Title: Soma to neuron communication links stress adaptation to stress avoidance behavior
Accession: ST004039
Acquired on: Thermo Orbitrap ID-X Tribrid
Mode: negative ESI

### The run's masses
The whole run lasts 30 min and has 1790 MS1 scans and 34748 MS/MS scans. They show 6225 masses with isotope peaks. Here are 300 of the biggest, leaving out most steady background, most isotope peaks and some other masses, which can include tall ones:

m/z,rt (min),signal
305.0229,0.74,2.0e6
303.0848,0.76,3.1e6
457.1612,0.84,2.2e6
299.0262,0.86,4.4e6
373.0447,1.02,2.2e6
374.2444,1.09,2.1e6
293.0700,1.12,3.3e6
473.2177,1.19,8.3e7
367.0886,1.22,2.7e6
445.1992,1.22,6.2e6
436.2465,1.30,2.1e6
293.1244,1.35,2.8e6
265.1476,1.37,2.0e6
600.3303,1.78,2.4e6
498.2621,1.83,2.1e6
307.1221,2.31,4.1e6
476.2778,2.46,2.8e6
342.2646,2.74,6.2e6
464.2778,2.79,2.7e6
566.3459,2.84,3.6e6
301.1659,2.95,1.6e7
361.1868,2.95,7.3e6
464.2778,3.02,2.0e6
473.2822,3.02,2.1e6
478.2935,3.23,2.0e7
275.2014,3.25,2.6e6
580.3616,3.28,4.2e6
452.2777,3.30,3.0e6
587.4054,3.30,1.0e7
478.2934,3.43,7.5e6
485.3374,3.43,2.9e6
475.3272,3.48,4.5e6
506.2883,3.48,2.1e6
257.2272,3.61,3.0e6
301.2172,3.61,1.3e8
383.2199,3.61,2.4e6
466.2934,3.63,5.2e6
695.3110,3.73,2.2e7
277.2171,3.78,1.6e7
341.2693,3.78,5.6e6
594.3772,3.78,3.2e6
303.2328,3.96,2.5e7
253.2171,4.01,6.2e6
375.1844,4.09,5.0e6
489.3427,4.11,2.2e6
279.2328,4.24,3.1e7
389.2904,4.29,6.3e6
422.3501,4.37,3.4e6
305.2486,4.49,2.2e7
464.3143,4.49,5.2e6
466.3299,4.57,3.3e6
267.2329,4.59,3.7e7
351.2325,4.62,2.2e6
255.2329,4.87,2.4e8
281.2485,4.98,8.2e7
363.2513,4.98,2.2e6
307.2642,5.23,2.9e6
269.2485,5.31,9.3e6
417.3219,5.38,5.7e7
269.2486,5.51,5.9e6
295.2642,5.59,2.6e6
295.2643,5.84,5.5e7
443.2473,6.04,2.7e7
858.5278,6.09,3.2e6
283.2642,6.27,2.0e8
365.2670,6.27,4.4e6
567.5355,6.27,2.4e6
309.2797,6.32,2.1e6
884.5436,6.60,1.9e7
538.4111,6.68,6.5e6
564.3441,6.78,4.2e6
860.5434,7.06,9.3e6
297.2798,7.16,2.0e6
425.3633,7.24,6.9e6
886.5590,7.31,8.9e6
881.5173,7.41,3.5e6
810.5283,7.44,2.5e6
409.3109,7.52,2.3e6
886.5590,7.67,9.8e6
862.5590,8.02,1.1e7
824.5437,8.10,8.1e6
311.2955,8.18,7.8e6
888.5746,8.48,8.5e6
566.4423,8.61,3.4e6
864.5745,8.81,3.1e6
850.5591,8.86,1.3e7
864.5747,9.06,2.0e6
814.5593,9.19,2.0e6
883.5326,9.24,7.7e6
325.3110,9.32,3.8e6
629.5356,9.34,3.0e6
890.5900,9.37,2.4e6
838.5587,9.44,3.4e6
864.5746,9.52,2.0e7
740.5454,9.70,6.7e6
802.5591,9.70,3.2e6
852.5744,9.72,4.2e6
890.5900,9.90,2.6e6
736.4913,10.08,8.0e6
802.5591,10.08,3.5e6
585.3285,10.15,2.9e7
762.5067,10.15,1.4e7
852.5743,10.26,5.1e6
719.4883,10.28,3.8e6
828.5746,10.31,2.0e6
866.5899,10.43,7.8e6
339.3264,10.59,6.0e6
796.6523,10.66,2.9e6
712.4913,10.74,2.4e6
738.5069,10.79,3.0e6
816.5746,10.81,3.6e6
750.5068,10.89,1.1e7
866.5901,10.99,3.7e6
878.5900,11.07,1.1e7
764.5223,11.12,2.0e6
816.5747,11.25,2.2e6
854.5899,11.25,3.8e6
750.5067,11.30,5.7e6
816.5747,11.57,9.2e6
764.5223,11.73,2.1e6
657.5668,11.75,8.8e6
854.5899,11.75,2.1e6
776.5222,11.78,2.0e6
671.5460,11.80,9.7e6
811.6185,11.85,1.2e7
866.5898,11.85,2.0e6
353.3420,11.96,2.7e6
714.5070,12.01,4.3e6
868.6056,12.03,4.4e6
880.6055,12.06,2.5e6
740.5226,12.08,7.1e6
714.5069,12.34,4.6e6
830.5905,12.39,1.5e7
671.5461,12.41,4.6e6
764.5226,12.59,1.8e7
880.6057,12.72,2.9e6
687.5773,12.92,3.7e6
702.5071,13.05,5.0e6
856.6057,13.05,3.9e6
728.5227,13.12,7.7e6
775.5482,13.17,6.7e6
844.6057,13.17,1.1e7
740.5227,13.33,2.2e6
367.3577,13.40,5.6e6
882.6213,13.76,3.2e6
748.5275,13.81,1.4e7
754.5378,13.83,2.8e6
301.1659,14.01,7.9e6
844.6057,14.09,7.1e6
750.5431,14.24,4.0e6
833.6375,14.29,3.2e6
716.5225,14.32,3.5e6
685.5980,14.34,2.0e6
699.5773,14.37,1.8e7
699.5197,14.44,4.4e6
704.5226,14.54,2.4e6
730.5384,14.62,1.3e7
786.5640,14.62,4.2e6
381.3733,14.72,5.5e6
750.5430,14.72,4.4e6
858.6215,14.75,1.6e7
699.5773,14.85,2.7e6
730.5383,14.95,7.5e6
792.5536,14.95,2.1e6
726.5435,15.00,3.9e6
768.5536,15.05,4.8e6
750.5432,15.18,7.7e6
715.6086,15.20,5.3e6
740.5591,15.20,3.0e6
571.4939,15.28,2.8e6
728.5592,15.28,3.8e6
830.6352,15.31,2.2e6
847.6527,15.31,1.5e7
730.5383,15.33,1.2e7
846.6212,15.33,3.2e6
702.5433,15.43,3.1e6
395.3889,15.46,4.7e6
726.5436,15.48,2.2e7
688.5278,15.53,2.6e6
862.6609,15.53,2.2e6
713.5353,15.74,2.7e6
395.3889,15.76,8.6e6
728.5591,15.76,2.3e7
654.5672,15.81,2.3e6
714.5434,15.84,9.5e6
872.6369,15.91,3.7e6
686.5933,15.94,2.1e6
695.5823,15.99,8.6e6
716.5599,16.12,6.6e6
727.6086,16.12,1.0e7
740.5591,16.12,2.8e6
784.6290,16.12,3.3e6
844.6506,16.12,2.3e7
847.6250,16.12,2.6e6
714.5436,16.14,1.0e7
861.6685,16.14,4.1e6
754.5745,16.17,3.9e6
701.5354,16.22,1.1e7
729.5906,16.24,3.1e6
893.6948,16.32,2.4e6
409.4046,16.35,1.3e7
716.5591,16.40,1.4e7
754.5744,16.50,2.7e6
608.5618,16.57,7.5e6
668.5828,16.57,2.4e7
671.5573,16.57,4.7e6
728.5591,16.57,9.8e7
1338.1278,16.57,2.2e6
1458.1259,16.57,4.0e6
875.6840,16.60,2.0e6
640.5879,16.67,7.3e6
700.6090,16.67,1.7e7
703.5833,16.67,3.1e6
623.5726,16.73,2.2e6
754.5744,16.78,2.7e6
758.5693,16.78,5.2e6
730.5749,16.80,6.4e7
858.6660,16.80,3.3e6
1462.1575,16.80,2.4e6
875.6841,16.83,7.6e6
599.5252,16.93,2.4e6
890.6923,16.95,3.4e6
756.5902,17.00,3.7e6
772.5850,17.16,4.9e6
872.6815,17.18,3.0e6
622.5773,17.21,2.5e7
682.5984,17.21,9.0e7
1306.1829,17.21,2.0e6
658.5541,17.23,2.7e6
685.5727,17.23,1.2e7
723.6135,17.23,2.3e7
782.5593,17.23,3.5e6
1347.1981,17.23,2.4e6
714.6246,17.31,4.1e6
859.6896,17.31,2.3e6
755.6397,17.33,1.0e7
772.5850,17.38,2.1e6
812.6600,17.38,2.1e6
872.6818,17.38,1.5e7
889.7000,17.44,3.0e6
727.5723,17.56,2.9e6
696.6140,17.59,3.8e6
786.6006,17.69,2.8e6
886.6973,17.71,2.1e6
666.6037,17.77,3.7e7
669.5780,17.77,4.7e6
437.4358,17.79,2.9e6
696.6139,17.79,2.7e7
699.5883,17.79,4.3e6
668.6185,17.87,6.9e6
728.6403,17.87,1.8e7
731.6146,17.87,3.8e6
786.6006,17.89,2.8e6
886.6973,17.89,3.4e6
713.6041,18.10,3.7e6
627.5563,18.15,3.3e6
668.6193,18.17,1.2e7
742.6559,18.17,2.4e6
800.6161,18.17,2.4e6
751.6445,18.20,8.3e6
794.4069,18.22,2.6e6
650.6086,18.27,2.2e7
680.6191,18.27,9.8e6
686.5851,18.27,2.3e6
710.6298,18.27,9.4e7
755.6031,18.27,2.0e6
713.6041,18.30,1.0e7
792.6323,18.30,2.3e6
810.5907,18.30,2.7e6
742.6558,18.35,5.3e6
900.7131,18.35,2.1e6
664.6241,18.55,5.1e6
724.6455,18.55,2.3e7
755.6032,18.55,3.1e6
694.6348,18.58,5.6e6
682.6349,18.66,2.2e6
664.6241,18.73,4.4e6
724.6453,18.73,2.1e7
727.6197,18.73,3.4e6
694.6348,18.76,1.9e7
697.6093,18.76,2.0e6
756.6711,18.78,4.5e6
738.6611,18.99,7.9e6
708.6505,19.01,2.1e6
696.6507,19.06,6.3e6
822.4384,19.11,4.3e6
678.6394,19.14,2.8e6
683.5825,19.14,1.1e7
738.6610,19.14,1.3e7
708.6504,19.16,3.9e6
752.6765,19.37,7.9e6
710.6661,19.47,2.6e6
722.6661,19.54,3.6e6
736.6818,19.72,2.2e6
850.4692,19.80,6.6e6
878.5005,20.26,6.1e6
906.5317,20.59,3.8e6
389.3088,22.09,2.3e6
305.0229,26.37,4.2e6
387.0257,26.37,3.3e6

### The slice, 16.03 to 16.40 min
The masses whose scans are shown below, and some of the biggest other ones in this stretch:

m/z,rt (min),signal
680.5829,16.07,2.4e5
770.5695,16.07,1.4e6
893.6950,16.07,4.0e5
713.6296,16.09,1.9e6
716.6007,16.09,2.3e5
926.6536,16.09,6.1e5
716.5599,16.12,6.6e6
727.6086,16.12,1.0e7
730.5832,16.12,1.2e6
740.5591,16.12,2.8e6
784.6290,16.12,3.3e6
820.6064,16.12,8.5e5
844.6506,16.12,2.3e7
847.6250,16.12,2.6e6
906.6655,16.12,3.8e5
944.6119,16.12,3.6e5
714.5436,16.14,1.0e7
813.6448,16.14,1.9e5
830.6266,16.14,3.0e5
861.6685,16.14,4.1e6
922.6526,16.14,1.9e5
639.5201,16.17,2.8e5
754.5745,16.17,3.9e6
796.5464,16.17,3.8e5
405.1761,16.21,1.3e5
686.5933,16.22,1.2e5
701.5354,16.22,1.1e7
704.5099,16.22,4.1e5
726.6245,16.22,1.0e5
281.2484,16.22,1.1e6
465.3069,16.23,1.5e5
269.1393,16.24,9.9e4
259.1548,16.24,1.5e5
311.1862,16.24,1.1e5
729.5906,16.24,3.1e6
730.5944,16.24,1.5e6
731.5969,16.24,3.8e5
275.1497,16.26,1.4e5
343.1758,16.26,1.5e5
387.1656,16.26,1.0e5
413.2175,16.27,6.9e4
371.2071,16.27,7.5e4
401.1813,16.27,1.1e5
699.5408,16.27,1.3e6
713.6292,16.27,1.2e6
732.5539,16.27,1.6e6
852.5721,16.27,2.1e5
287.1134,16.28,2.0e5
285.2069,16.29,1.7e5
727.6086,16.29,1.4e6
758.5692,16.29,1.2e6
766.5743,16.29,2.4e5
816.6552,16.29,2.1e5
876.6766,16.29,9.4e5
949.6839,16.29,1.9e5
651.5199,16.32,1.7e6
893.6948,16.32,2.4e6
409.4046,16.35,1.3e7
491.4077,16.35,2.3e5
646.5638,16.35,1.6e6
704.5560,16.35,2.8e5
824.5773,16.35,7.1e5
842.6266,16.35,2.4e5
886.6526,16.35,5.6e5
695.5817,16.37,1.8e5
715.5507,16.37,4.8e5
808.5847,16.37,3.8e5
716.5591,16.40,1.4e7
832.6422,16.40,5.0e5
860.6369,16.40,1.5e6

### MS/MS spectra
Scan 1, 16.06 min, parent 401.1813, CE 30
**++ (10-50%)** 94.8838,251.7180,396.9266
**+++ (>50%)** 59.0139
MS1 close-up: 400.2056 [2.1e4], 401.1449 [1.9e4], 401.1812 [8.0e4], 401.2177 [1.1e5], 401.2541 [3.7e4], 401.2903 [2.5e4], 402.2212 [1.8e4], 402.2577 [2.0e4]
Best ion formula, uncertain: C19H29O9-. The spectrum may be mixed.
Fragment ions:
59.0139 C2H3O2-

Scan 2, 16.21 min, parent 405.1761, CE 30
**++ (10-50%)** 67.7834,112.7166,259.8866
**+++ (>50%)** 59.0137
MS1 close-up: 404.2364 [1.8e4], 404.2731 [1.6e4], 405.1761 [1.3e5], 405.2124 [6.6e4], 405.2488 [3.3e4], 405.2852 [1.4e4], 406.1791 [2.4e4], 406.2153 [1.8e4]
Best ion formula, uncertain: C18H29O10-. A better scan would help confirm this.
Fragment ions:
59.0137 C2H3O2-

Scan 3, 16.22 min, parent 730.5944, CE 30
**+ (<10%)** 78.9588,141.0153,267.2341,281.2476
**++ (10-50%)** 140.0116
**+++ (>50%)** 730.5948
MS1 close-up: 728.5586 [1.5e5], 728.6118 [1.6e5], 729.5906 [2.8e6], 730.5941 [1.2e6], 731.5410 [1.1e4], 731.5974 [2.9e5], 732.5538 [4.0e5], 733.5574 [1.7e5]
Probably PE-Cer 39:1;O2, C41H83N2O6P, as [M-H]-. What was isolated is the M+1 isotope of that ion.

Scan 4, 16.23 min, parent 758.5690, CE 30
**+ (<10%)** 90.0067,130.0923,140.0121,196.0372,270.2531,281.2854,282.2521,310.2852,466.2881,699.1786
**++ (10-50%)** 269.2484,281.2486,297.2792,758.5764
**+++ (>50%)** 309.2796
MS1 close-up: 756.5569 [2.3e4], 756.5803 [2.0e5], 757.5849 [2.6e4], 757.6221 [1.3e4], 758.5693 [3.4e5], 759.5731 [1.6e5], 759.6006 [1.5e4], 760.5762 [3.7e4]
The fragments point to phosphatidylethanolamine: PE 17:0_20:1, C42H82NO8P, [M-H]-. Double-bond positions are not determined.
Fragment ions:
140.0121 C2H7NO4P-
269.2484 C17H33O2-
281.2486 C18H33O2-
297.2792 C19H37O2-
309.2796 C20H37O2-
758.5764 precursor

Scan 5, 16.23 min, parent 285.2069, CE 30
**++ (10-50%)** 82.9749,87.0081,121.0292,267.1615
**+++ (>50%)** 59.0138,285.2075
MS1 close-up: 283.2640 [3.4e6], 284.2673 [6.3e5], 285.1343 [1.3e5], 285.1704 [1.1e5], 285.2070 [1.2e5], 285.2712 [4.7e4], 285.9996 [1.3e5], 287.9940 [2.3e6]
The ion is C16H29O4-.
Fragment ions:
59.0138 C2H3O2-
87.0081 C3H3O3-
121.0292 C7H5O2-
285.2075 precursor

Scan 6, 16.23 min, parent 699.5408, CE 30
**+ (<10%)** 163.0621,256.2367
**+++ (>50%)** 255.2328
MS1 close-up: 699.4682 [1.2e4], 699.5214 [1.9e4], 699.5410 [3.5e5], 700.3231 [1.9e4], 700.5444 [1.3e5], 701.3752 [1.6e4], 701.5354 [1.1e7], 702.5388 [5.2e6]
Best ion formula, uncertain: C40H75O9-. A better scan would help confirm this.
Fragment ions:
255.2328 C16H31O2-

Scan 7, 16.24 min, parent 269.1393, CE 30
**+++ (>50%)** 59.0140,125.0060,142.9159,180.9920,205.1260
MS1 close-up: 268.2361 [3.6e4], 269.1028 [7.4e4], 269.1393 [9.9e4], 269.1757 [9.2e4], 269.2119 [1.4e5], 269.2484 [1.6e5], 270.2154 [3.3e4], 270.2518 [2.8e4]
Best ion formula, uncertain: C14H21O5-. The spectrum may be mixed.

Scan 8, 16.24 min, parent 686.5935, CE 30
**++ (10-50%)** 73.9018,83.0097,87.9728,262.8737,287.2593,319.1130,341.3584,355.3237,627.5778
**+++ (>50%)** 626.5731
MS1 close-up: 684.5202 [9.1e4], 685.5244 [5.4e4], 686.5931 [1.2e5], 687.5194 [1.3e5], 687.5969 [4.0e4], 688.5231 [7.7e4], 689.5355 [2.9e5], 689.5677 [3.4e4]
[M+CH3COO]- of Cer 38:0;O4, C38H77NO5.
Fragment ions:
287.2593 C17H35O3-
355.3237 C25H41N-•
626.5731 C38H76NO5-

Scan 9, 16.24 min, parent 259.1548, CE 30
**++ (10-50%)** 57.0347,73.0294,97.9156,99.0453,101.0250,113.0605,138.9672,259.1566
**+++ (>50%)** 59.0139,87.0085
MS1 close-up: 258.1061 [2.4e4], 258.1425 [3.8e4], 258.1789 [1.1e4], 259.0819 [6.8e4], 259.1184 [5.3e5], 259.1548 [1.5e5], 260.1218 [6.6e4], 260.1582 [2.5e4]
The ion is C13H23O5-.
Fragment ions:
57.0347 C3H5O-
59.0139 C2H3O2-
73.0294 C3H5O2-
87.0085 C3H3O3-
99.0453 C5H7O2-
101.0250 C4H5O3-
113.0605 C6H9O2-
259.1566 precursor

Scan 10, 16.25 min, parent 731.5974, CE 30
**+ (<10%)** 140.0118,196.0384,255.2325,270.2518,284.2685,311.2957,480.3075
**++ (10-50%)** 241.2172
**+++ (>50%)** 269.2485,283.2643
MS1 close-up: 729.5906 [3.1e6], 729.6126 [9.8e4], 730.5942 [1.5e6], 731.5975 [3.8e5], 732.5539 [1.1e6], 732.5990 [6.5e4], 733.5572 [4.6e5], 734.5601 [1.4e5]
Probably PE-Cer 39:1;O2, C41H83N2O6P, as [M-H]-. What was isolated is the M+2 isotope of that ion.

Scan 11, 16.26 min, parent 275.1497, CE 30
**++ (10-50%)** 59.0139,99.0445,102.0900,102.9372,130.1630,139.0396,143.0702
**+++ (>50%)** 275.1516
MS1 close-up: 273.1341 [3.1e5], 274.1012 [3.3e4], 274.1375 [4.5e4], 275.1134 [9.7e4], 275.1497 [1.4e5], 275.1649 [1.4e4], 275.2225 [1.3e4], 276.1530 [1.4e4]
Best ion formula, uncertain: C13H23O6-.

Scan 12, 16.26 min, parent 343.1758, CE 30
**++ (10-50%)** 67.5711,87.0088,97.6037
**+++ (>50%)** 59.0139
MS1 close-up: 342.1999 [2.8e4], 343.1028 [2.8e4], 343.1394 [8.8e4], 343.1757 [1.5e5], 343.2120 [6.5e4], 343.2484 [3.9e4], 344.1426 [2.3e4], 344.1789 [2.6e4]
The ion is C17H27O7-. The spectrum may be mixed.
Fragment ions:
59.0139 C2H3O2-
87.0088 C3H3O3-

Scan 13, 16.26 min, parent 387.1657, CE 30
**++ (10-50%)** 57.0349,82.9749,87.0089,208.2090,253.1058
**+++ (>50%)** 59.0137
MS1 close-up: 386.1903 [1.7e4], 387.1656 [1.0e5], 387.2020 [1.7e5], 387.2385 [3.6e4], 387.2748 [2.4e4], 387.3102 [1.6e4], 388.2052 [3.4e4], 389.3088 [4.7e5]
Best ion formula, uncertain: C18H27O9-. The spectrum may be mixed.
Fragment ions:
57.0349 C3H5O-
59.0137 C2H3O2-
87.0089 C3H3O3-

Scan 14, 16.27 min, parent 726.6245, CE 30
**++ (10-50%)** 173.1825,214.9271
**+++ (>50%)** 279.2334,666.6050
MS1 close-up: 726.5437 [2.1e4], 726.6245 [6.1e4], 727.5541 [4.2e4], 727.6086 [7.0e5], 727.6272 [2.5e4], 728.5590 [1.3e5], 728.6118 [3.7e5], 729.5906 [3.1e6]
Probably Cer 41:1;O4, C41H81NO5, as [M+CH3COO]-.
Fragment ions:
279.2334 C18H31O2-
666.6050 C41H80NO5-

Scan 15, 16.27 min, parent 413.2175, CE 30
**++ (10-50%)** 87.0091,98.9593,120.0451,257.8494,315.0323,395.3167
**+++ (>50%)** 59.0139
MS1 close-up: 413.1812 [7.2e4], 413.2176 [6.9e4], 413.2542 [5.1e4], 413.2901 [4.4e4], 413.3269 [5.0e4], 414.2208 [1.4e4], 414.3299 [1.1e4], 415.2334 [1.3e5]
Best ion formula, uncertain: C21H33O8-. Some main peaks are unassigned, so the spectrum may be mixed. The spectrum may be mixed.

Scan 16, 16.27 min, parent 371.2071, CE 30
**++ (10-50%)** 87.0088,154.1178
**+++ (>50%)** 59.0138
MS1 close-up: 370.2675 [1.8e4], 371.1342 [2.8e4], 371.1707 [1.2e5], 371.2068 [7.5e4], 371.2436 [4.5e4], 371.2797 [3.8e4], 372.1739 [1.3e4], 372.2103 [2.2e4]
The ion is C19H31O7-. The spectrum may be mixed.
Fragment ions:
59.0138 C2H3O2-
87.0088 C3H3O3-

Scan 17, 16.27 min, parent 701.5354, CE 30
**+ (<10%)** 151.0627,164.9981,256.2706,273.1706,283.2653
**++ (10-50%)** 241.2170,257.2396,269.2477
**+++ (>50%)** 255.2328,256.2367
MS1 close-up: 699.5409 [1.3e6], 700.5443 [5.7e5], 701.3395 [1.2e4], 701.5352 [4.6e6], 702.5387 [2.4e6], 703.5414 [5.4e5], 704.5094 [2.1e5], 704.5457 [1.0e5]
Best ion formula, uncertain: C43H73O7-. A better scan would help confirm this.
Fragment ions:
241.2170 C15H29O2-
255.2328 C16H31O2-
269.2477 C17H33O2-

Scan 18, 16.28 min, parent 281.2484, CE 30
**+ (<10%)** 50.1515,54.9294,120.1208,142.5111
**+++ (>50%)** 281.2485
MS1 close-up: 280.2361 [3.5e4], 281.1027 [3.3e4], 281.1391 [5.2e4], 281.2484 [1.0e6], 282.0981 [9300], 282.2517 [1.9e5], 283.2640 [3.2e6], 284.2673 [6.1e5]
Best ion formula, uncertain: C18H33O2-. A better scan would help confirm this.

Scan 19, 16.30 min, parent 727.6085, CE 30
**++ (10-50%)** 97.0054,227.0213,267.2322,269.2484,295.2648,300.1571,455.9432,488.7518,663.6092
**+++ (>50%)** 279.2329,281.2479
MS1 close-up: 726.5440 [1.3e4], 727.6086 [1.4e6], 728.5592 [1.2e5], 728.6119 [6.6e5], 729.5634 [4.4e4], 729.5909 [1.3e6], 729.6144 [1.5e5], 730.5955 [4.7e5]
Precursor ion composition C43H83O8-; no structure assigned.
Fragment ions:
267.2322 C17H31O2-
269.2484 C17H33O2-
279.2329 C18H31O2-
281.2479 C18H33O2-
295.2648 C19H35O2-
300.1571 C15H24O6-•

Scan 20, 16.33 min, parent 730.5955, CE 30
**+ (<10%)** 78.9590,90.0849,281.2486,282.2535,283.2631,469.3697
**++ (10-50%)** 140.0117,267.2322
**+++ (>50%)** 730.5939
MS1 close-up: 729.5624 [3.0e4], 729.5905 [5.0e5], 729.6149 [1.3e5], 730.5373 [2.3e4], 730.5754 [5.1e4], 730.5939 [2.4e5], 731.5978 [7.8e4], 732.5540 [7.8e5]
Probably PE-Cer 39:1;O2, C41H83N2O6P, as [M-H]-. What was isolated is the M+1 isotope of that ion.

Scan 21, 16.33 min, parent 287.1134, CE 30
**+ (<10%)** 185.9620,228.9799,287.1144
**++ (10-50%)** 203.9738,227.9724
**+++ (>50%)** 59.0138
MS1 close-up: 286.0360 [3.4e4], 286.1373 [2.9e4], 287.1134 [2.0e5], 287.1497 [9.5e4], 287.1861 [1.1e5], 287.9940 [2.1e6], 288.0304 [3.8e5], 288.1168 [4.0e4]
Best ion formula, uncertain: C13H19O7-. The spectrum may be mixed.
Fragment ions:
59.0138 C2H3O2-
287.1144 precursor

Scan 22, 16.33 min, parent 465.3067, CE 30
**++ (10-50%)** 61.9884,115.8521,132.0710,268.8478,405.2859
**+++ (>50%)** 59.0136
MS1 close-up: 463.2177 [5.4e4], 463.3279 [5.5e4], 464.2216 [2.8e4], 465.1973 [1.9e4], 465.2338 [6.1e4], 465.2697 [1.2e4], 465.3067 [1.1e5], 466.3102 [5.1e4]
Neutral losses: C2H4O2 to 405.2859.

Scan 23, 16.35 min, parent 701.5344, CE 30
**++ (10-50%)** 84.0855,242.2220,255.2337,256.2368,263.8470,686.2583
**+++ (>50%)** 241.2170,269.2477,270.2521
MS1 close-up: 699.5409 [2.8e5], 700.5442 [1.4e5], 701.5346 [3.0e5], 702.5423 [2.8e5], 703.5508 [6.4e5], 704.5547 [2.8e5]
Best ion formula, uncertain: C43H73O7-. A better scan would help confirm this.
Fragment ions:
241.2170 C15H29O2-
255.2337 C16H31O2-
269.2477 C17H33O2-

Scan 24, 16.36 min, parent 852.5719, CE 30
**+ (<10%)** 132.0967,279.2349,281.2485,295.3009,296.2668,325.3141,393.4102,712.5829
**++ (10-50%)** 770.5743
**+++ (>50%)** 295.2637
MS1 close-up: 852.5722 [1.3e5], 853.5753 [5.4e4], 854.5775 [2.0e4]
Best ion formula, uncertain: C45H84NNaO10P-. This ion alone may not settle the call.
Fragment ions:
281.2485 C18H33O2-
295.2637 C19H35O2-
295.3009 C20H39O-
393.4102 C27H53O-

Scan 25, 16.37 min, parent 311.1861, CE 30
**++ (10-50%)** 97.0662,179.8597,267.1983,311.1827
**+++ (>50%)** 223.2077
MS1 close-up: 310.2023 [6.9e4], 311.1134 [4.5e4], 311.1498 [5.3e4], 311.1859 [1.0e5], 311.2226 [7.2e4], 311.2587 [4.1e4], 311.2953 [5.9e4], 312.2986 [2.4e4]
The ion is C17H27O5-. The spectrum may be mixed.

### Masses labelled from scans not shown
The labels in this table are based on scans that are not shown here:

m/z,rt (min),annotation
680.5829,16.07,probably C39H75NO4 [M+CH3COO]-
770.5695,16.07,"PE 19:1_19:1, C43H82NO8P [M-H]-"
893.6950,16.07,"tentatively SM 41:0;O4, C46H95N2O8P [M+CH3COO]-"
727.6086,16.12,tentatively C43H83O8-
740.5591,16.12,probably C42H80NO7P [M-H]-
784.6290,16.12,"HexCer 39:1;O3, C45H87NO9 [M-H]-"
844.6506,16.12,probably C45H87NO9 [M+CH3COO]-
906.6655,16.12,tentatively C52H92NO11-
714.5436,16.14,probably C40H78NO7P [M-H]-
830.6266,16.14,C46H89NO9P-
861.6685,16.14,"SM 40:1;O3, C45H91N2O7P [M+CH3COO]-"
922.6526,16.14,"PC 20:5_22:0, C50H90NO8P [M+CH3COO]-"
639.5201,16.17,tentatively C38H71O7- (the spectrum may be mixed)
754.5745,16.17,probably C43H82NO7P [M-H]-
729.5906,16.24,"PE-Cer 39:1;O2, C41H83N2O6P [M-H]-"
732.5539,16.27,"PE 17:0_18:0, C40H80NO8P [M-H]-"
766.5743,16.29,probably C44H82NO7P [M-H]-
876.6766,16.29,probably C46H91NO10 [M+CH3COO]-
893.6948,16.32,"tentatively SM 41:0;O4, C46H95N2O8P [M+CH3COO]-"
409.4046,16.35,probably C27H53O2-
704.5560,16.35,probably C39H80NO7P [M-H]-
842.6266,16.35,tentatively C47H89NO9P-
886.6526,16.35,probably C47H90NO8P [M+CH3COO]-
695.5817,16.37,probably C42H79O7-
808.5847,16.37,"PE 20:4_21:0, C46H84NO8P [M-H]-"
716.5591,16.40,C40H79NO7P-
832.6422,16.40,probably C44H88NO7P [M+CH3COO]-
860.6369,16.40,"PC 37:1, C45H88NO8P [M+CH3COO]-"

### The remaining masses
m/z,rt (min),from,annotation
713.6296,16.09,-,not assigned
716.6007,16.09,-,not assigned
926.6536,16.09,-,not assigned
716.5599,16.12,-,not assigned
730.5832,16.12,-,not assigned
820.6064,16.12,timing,probably [M+Cl]- of the molecule that gives 784.6290 (HexCer 39:1;O3)
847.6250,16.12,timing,probably [M+NO3]- of the molecule that gives 784.6290 (HexCer 39:1;O3)
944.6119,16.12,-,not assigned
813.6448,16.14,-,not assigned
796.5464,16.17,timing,probably [M-H+CH3COONa]- of the molecule that gives 714.5436 (C40H78NO7P)
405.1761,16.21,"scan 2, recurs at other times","tentatively C18H29O10- (perhaps background, or a peak's tail)"
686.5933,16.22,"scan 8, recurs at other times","Cer 38:0;O4, C38H77NO5 [M+CH3COO]- (perhaps background, or a peak's tail)"
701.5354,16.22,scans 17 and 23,tentatively C43H73O7-
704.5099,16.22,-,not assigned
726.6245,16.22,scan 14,"likely Cer 41:1;O4, C41H81NO5 [M+CH3COO]-"
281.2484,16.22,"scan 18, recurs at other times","tentatively C18H33O2- (perhaps background, or a peak's tail)"
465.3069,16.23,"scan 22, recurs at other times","not assigned (perhaps background, or a peak's tail)"
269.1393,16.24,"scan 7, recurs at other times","tentatively C14H21O5- (the spectrum may be mixed) (perhaps background, or a peak's tail)"
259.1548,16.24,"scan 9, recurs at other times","C13H23O5- (perhaps background, or a peak's tail)"
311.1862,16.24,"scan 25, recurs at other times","probably C17H27O5- (the spectrum may be mixed) (perhaps background, or a peak's tail)"
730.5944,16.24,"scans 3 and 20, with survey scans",probably an isotope peak of 729.5906
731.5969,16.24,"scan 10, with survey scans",probably an isotope peak of 729.5906
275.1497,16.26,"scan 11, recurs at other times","tentatively C13H23O6- (perhaps background, or a peak's tail)"
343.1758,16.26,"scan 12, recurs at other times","C17H27O7- (the spectrum may be mixed) (perhaps background, or a peak's tail)"
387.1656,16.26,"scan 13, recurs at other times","tentatively C18H27O9- (the spectrum may be mixed) (perhaps background, or a peak's tail)"
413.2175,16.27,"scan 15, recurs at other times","tentatively C21H33O8- (the spectrum may be mixed) (perhaps background, or a peak's tail)"
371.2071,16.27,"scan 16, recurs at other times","C19H31O7- (the spectrum may be mixed) (perhaps background, or a peak's tail)"
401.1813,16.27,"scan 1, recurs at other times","tentatively C19H29O9- (the spectrum may be mixed) (perhaps background, or a peak's tail)"
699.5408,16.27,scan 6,tentatively C40H75O9-
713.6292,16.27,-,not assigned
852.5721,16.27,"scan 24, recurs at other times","tentatively C45H84NNaO10P- (perhaps background, or a peak's tail)"
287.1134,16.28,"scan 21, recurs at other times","tentatively C13H19O7- (the spectrum may be mixed) (perhaps background, or a peak's tail)"
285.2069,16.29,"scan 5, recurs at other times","C16H29O4- (perhaps background, or a peak's tail)"
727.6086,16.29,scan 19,C43H83O8-
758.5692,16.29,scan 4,"PE 17:0_20:1, C42H82NO8P [M-H]-"
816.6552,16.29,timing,probably [M-H]- of the molecule that gives 876.6766 (C46H91NO10)
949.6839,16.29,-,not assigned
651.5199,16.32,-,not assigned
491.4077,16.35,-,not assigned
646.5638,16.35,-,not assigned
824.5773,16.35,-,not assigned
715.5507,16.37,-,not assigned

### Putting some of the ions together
- At 16.12 min, 3 masses probably come from one molecule, HexCer 39:1;O3 (C45H87NO9): 784.6290 [M-H]-, 820.6064 [M+Cl]- and 847.6250 [M+NO3]-.
- At 16.14 min, 2 masses probably come from one molecule, C40H78NO7P: 714.5436 [M-H]- and 796.5464 [M-H+CH3COONa]-.
- At 16.29 min, 2 masses probably come from one molecule, C46H91NO10: 876.6766 [M+CH3COO]- and 816.6552 [M-H]-.